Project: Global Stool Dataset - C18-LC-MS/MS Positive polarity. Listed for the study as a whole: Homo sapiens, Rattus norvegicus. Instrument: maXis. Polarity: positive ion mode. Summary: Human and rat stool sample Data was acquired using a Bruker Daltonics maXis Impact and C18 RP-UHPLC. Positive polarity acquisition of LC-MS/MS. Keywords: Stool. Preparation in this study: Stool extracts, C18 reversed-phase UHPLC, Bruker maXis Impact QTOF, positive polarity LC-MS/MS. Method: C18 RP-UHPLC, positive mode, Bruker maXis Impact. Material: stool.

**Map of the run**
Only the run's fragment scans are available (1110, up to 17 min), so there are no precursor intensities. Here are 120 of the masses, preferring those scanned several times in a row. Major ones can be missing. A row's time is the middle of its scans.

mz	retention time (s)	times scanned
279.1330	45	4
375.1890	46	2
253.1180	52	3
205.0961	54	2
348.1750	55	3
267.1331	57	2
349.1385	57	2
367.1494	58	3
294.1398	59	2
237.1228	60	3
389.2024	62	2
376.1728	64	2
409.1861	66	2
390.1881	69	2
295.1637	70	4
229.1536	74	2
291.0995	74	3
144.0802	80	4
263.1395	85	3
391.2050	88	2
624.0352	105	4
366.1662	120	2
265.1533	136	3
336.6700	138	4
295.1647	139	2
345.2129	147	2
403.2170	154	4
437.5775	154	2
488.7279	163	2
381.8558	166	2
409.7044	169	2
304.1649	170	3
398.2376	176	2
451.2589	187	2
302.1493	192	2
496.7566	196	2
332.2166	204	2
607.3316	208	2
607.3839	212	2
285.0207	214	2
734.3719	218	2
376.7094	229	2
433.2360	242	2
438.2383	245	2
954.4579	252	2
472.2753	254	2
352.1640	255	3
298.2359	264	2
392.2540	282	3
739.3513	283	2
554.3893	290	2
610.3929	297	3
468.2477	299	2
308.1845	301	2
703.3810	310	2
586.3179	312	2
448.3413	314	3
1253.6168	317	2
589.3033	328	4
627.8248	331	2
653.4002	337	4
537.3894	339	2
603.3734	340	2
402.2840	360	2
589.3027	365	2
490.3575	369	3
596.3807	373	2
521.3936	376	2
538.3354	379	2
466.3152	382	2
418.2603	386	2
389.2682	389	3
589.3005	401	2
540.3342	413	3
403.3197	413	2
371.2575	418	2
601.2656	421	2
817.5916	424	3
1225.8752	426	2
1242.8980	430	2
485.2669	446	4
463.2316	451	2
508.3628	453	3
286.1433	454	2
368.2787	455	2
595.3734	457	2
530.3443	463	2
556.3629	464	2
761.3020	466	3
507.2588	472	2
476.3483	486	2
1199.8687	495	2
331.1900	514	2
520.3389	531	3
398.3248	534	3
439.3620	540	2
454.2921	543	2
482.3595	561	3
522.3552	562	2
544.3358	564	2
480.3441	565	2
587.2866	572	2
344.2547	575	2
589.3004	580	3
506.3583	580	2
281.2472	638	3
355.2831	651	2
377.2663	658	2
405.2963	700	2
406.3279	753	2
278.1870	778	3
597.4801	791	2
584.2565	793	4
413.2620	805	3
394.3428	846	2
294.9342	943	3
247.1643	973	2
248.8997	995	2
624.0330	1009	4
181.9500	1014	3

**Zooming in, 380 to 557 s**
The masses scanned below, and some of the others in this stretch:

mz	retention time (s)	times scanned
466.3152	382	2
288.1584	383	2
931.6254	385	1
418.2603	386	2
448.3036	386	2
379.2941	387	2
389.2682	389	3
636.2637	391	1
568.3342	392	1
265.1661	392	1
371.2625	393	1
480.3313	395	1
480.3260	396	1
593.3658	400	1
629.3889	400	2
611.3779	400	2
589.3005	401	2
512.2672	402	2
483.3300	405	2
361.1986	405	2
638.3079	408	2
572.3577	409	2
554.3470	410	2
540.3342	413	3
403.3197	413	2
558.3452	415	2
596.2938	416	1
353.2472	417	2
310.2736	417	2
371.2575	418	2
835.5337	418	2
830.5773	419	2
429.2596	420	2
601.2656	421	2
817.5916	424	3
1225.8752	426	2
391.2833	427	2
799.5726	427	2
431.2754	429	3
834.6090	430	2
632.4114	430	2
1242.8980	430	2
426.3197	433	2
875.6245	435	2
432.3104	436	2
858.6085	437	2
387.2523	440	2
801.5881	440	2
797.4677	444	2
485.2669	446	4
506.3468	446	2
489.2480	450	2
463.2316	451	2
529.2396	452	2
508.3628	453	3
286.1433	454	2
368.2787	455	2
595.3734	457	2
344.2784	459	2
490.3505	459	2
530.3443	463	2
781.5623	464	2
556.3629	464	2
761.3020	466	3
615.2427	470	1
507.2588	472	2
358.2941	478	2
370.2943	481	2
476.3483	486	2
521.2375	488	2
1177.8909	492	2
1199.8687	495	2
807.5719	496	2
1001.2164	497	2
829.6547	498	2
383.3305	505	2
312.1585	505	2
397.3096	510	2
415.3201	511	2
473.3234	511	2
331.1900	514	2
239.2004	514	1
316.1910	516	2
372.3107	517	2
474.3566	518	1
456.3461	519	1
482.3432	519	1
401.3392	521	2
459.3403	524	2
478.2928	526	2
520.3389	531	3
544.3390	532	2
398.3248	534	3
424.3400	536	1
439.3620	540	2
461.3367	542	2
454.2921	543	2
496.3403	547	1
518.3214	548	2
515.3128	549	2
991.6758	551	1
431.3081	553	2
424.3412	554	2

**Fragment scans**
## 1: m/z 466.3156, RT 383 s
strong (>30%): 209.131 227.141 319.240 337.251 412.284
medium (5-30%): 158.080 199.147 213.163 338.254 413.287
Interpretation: [M+H]+, C26H43NO6, CC(CCC(O)=NCC(=O)O)C1CCC2C3C(O)CC4CC(O)CCC4(C)C3CC(O)C12C, glycocholic acid [level 2] Alternative with the same formula: glycohyocholic acid (CC(CCC(=O)NCC(=O)O)C1CCC2C3C(O)C(O)C4CC(O)CCC4(C)C3CCC12C).

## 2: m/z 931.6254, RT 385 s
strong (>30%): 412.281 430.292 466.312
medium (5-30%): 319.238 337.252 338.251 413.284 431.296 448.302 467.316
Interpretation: Appears at about the same time as scan 1, and the two masses fit one molecule, C26H43NO6, as [M+H]+ there and [2M+H]+ here. That would make the ion C52H87N2O12+.

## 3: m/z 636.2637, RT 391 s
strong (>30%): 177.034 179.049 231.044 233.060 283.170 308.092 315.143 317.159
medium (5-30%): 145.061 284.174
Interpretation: Unknown.

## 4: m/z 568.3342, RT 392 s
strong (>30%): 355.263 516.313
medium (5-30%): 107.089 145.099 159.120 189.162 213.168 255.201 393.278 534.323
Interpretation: Unknown.

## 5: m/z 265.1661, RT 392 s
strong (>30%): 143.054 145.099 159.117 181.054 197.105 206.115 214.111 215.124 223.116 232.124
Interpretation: No confident match or formula.

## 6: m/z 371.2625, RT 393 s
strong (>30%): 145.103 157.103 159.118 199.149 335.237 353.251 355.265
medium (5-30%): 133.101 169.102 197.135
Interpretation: Mass differences fit H2O to 353.251. Fragments with one fitting formula: 133.101 C10H13+.

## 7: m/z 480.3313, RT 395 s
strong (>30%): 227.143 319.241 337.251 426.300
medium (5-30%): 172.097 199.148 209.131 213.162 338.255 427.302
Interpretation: Ala-CA, C27H45NO6, [M+H]+, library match (level 2). SMILES C1C(O)CCC2(C)C1CC(O)C1C2CC(O)C2(C)C(C(C)CCC(=O)NC(C)C(=O)O)CCC12

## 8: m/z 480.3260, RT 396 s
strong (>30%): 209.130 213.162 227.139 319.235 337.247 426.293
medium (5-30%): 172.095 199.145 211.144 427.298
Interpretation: Mass differences fit 3 H2O to 426.293.

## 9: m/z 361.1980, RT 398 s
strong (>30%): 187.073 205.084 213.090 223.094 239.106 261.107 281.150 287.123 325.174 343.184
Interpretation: Best ion formula, uncertain: C21H29O5+. A better scan would help confirm this. Much of the strong signal is not assigned to this ion.

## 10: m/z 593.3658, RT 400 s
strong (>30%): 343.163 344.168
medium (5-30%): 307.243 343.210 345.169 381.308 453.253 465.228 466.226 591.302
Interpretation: Unassigned.

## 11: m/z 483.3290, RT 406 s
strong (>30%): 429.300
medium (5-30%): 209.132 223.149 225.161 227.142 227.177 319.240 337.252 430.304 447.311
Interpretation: Likely formula C27H46O7 ([M+H]+, ion C27H47O7+). (p = 0.95).
Ranked candidates for C27H46O7 [M+H]+: CC(CCC(=O)OCC(O)CO)C1CCC2C3C(O)CC4CC(O)CCC4(C)C3CC(O)C12C (in silico) 0.15; CC(CCC(=O)OC(CO)CO)C1CCC2C3C(O)CC4CC(O)CCC4(C)C3CC(O)C12C (in silico) 0.05; something else 0.80

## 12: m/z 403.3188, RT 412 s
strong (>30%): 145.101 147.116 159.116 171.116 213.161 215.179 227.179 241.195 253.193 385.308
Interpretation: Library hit: CC(CCC(O)CCO)C1CCC2C3C(O)CC4CC(O)CCC4(C)C3CC(O)C12C; C26H46O5; [M+H-2H2O]+.

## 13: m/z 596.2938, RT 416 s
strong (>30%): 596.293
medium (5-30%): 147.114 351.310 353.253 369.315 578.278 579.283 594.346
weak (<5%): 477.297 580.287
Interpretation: Mass differences fit H2O to 578.278.

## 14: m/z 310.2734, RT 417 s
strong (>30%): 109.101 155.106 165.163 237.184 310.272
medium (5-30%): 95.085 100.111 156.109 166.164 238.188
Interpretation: Neutral losses: C4H11N (diethylamine) to 237.184. Level 2: dicyclomine | C19H35NO2 | [M+H]+ | CCN(CC)CCOC(=O)C1(C2CCCCC2)CCCCC1

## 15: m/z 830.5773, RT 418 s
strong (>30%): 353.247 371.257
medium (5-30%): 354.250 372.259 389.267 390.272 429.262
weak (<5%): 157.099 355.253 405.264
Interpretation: [2M+NH4]+ of C24H38O5; a weak lead is 3-Dehydrocholic acid, CC(CCC(=O)O)C1CCC2C3C(O)CC4CC(=O)CCC4(C)C3CC(O)C12C or something close to it. This ion alone may not settle the call. (p = 0.67)

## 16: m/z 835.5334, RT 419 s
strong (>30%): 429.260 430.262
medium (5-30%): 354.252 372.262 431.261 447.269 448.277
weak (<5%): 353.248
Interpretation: Comes out with scan 15, and the two masses fit one molecule, C24H38O5, as [2M+NH4]+ there and [2M+Na]+ here. So this ion is probably C48H76NaO10+.

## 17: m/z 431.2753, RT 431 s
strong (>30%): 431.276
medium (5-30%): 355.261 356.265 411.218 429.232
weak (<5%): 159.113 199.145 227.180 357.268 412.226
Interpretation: Ion formula C24H40NaO5+; adduct and structure open. (p = 0.97)

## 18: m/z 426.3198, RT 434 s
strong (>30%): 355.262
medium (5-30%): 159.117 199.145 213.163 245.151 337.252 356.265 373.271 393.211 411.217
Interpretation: [M+NH4]+ of C24H40O5: cholic acid, CC(CCC(=O)O)C1CCC2C3C(O)CC4CC(O)CCC4(C)C3CC(O)C12C, or an isomer much like it. (p = 0.97). Likely class: Steroids and steroid derivatives.
Ranked candidates for C24H40O5 [M+NH4]+: cholic acid, CC(CCC(=O)O)C1CCC2C3C(O)CC4CC(O)CCC4(C)C3CC(O)C12C 0.44; Muricholic acid, CC(CCC(=O)O)C1CCC2C3C(O)C(O)C4CC(O)CCC4(C)C3CCC12C 0.10; CC(CCC(=O)O)C1C(O)CC2C3C(O)CC4CCCCC4(C)C3CC(O)C21C 0.07; CC(CCC(=O)O)C1CC(O)C2C3CCC4CC(O)CCC4(C)C3C(O)CC12C 0.05; 1,3,12-Trihydroxycholan-24-oic acid, CC(CCC(=O)O)C1CCC2C3CCC4CC(O)CC(O)C4(C)C3CC(O)C12C 0.04; something else 0.30

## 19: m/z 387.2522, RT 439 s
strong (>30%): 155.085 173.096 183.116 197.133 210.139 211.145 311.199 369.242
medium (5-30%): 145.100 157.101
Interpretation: Fragment formulas: 369.242 C24H33O3+, 311.199 C21H27O2+. Ion formula C24H35O4+; adduct and structure open. (p = 1.00). Likely class: Steroids and steroid derivatives.
Ranked candidates: 12alpha-hydroxy-3-oxochola-4,6-dien-24-oate, CC(CCC(=O)O)C1CCC2C3C=CC4=CC(=O)CCC4(C)C3CC(O)C12C as [M+H]+ 0.30; 7alpha,12alpha-dihydroxy-3-oxochol-4-en-24-oate, CC(CCC(=O)O)C1CCC2C3C(O)CC4=CC(=O)CCC4(C)C3CC(O)C12C as [M+H-H2O]+ 0.05; something else 0.65

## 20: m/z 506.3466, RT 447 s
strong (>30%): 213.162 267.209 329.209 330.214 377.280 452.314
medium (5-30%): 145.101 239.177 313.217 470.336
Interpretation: Best ion formula, uncertain: C29H48NO6+. (p = 0.73) Likely class: Steroids and steroid derivatives.

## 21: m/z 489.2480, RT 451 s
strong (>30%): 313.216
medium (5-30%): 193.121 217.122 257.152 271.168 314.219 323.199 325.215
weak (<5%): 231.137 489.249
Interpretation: Best ion formula, uncertain: C27H37O8+. (p = 0.77)

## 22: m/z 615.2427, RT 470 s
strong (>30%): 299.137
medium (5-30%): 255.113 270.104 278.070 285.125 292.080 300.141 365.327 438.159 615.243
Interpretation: Best ion formula, uncertain: C33H35N4O8+. (p = 0.54)

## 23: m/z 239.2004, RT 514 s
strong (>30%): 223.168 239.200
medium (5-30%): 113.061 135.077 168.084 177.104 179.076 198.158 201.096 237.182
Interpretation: Ion formula C15H27O2+; adduct and structure open.

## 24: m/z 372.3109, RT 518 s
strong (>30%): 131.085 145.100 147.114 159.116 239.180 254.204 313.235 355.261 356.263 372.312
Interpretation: Ion formula C21H42NO4+; adduct and structure open. A better scan would help confirm this. Much of the strong signal is not assigned to this ion.

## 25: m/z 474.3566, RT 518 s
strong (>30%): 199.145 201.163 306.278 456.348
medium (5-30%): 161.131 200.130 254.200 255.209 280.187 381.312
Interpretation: Assigned ions: 381.312 C27H41O+, 306.278 C20H36NO+, 201.163 C15H21+. Ion formula C29H48NO4+; adduct and structure open.

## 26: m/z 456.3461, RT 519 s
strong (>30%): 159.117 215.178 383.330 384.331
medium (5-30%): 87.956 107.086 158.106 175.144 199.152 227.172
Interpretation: Best ion formula, uncertain: C29H46NO3+. Much of the strong signal is not assigned to this ion.

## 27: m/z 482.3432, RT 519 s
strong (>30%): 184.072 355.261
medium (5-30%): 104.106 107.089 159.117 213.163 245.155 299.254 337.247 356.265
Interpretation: Fragments with one fitting formula: 159.117 C12H15+, 104.106 C5H14NO+.

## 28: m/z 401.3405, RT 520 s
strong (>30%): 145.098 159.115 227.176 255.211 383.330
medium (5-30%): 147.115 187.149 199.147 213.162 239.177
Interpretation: Ion formula C27H45O2+; adduct and structure open. A better scan would help confirm this.

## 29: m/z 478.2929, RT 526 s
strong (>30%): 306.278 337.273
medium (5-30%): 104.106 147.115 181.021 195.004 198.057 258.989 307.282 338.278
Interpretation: Best ion formula, uncertain: C23H45NO7P+. (p = 0.78)

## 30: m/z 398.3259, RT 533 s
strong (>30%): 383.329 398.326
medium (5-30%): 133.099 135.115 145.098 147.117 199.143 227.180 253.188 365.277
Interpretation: Assigned ions: 147.117 C11H15+, 133.099 C10H13+. Best ion formula, uncertain: C23H44NO4+. Much of the strong signal is not assigned to this ion.

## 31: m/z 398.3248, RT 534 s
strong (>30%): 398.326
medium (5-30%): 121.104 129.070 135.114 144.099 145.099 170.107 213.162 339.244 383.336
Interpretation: Best ion formula, uncertain: C23H44NO4+. A better scan would help confirm this. Much of the strong signal is not assigned to this ion.

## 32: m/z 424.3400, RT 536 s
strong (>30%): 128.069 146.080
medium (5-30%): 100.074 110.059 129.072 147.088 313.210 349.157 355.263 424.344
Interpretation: Candidate ion formulas, none certain: C25H46NO4+, score 0.39. Fragments with one fitting formula: 146.080 C6H12NO3+.

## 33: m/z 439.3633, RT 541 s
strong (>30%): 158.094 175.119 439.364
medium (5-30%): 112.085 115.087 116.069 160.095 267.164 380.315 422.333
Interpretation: Probably FA 18:1 amide of arginine, C24H46N4O3, as [M+H]+.

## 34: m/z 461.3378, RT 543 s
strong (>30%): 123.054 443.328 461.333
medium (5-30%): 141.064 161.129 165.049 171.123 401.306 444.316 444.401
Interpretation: Ion formula C27H45N2O4+; adduct and structure open. A better scan would help confirm this.

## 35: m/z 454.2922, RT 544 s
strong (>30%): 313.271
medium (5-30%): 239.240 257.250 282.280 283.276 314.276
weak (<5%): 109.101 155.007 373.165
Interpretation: Fragments are those of a lysophosphatidylethanolamine. Mass fits LPE 16:0, C21H44NO7P, as [M+H]+.

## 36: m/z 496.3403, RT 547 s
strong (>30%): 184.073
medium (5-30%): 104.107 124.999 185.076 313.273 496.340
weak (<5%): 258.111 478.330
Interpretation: Assigned ions: 313.273 C19H37O3+, 184.073 C5H15NO4P+, 124.999 C2H6O4P+, 104.107 C5H14NO+. LPC 16:0, C24H50NO7P, [M+H]+; lysophosphatidylcholine by its class-specific fragments. The spectrum gives chain length, not branching or attachment site.

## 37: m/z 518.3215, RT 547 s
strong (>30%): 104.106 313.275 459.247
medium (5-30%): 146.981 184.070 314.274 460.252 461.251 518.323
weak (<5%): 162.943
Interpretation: Elutes with scan 36, and together they fit one molecule, C24H50NO7P, as [M+H]+ there and [M+Na]+ here. Fragments: 459.247 C21H41NaO7P+, 146.981 C2H5NaO4P+, 104.106 C5H14NO+. [M+Na]+ of C24H50NO7P. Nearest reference: LPC 16:0; the fit is partial.

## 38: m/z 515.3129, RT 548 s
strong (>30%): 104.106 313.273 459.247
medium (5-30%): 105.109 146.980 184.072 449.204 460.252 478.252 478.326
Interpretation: Mass differences fit C4H8 to 459.247. Fragments with one fitting formula: 104.106 C5H14NO+. Commonly read as 104.106 (choline), though other structures fit.

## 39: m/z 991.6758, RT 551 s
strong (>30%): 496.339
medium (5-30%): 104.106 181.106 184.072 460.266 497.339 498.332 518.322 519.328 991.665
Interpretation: Comes out with scan 36, and the two masses fit one molecule, C24H50NO7P, as [M+H]+ there and [2M+H]+ here. So this ion is probably C48H101N2O14P2+.

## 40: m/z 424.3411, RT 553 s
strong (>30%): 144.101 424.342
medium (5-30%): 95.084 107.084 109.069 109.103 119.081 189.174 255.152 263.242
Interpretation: Best ion formula, uncertain: C25H46NO4+.

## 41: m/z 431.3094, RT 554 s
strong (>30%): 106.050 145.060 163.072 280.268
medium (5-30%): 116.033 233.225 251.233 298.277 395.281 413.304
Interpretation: Best ion formula, uncertain: C22H43N2O6+. A better scan would help confirm this.

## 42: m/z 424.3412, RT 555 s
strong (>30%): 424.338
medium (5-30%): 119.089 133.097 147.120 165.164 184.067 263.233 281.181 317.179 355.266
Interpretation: Best ion formula, uncertain: C25H46NO4+. Much of the strong signal is not assigned to this ion.

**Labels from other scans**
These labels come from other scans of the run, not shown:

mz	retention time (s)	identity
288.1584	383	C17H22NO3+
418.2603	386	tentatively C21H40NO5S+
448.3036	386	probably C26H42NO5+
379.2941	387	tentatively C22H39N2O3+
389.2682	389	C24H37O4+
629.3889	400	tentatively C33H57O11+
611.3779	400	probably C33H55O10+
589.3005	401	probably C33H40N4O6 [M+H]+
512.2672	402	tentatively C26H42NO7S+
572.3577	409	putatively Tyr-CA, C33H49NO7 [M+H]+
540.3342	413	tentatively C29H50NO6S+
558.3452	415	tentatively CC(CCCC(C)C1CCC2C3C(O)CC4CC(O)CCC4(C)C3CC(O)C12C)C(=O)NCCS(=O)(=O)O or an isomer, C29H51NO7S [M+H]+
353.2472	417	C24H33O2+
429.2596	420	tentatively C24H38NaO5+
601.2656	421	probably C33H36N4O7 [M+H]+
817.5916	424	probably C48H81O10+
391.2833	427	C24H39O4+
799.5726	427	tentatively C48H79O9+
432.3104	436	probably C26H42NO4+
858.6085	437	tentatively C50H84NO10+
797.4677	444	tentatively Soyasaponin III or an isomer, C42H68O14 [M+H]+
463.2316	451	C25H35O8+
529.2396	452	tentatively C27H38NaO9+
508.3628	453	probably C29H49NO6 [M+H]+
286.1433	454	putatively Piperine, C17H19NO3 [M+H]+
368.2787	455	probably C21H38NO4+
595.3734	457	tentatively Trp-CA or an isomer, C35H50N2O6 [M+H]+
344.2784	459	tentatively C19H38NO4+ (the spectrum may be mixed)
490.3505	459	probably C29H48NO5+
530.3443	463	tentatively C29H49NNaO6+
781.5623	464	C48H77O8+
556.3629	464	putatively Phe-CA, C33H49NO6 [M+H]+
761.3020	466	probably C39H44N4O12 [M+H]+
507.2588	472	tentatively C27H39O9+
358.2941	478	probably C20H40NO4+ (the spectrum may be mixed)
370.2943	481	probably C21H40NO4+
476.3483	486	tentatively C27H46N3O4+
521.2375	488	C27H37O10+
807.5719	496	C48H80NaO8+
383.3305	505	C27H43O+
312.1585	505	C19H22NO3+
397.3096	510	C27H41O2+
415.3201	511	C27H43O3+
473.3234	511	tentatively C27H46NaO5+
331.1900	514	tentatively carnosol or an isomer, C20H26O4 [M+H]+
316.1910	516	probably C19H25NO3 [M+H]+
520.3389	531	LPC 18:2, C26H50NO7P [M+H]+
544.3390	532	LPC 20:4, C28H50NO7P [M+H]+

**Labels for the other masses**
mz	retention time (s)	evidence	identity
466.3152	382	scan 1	putatively glycocholic acid or an isomer, C26H43NO6 [M+H]+
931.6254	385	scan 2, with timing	probably [2M+H]+ of the molecule that gives 466.3152 (putatively glycocholic acid or an isomer)
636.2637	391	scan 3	unassigned
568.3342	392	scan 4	unassigned
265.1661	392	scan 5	unassigned
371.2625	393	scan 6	unassigned
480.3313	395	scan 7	putatively Ala-CA, C27H45NO6 [M+H]+
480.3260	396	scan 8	unassigned
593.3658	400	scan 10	unassigned
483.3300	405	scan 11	probably C27H46O7 [M+H]+
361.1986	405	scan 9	tentatively C21H29O5+ (the spectrum may be mixed)
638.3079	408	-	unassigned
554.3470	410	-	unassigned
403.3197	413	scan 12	putatively CC(CCC(O)CCO)C1CCC2C3C(O)CC4CC(O)CCC4(C)C3CC(O)C12C, C26H46O5 [M+H-2H2O]+
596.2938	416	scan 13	unassigned
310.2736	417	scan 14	putatively dicyclomine, C19H35NO2 [M+H]+
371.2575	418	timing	probably [M+H-2H2O]+ of the molecule that gives 830.5773 (tentatively 3-Dehydrocholic acid or an isomer)
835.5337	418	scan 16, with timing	probably [2M+Na]+ of the molecule that gives 830.5773 (tentatively 3-Dehydrocholic acid or an isomer)
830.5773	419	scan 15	tentatively 3-Dehydrocholic acid or an isomer, C24H38O5 [2M+NH4]+
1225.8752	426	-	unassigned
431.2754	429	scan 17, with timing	probably [M+Na]+ of the molecule that gives 426.3197 (cholic acid or an isomer)
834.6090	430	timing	probably [2M+NH4]+ of the molecule that gives 426.3197 (cholic acid or an isomer)
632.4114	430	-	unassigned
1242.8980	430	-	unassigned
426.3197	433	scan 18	cholic acid or an isomer, C24H40O5 [M+NH4]+
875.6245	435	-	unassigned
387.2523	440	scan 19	C24H35O4+
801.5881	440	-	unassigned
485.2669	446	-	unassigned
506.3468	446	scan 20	tentatively C29H48NO6+
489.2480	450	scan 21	tentatively C27H37O8+
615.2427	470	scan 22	tentatively C33H35N4O8+
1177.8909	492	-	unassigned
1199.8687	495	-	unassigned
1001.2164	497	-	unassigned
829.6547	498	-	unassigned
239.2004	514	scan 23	probably C15H27O2+
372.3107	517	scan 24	probably C21H42NO4+ (the spectrum may be mixed)
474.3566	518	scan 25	probably C29H48NO4+
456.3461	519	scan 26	tentatively C29H46NO3+ (the spectrum may be mixed)
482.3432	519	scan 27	unassigned
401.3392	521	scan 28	probably C27H45O2+
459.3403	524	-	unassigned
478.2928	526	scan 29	tentatively C23H45NO7P+
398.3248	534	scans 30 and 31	tentatively C23H44NO4+ (the spectrum may be mixed)
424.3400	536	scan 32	unassigned
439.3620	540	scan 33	likely FA 18:1 amide of arginine, C24H46N4O3 [M+H]+
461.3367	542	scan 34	probably C27H45N2O4+
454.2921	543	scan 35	LPE 16:0, C21H44NO7P [M+H]+
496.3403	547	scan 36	LPC 16:0, C24H50NO7P [M+H]+
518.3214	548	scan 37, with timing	probably [M+Na]+ of the molecule that gives 496.3403 (LPC 16:0)
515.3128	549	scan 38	unassigned
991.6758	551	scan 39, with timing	probably [2M+H]+ of the molecule that gives 496.3403 (LPC 16:0)
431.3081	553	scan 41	tentatively C22H43N2O6+
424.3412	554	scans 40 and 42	tentatively C25H46NO4+

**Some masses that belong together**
- At 382 s, 2 masses probably come from one molecule, putatively glycocholic acid or an isomer (C26H43NO6): 466.3152 [M+H]+ and 931.6254 [2M+H]+.
- At 419 s, 3 masses probably come from one molecule, tentatively 3-Dehydrocholic acid or an isomer (C24H38O5): 830.5773 [2M+NH4]+, 371.2575 [M+H-2H2O]+ and 835.5337 [2M+Na]+.
- At 433 s, 3 masses probably come from one molecule, cholic acid or an isomer (C24H40O5): 426.3197 [M+NH4]+, 431.2754 [M+Na]+ and 834.6090 [2M+NH4]+.
- At 547 s, 3 masses probably come from one molecule, LPC 16:0 (C24H50NO7P): 496.3403 [M+H]+, 518.3214 [M+Na]+ and 991.6758 [2M+H]+.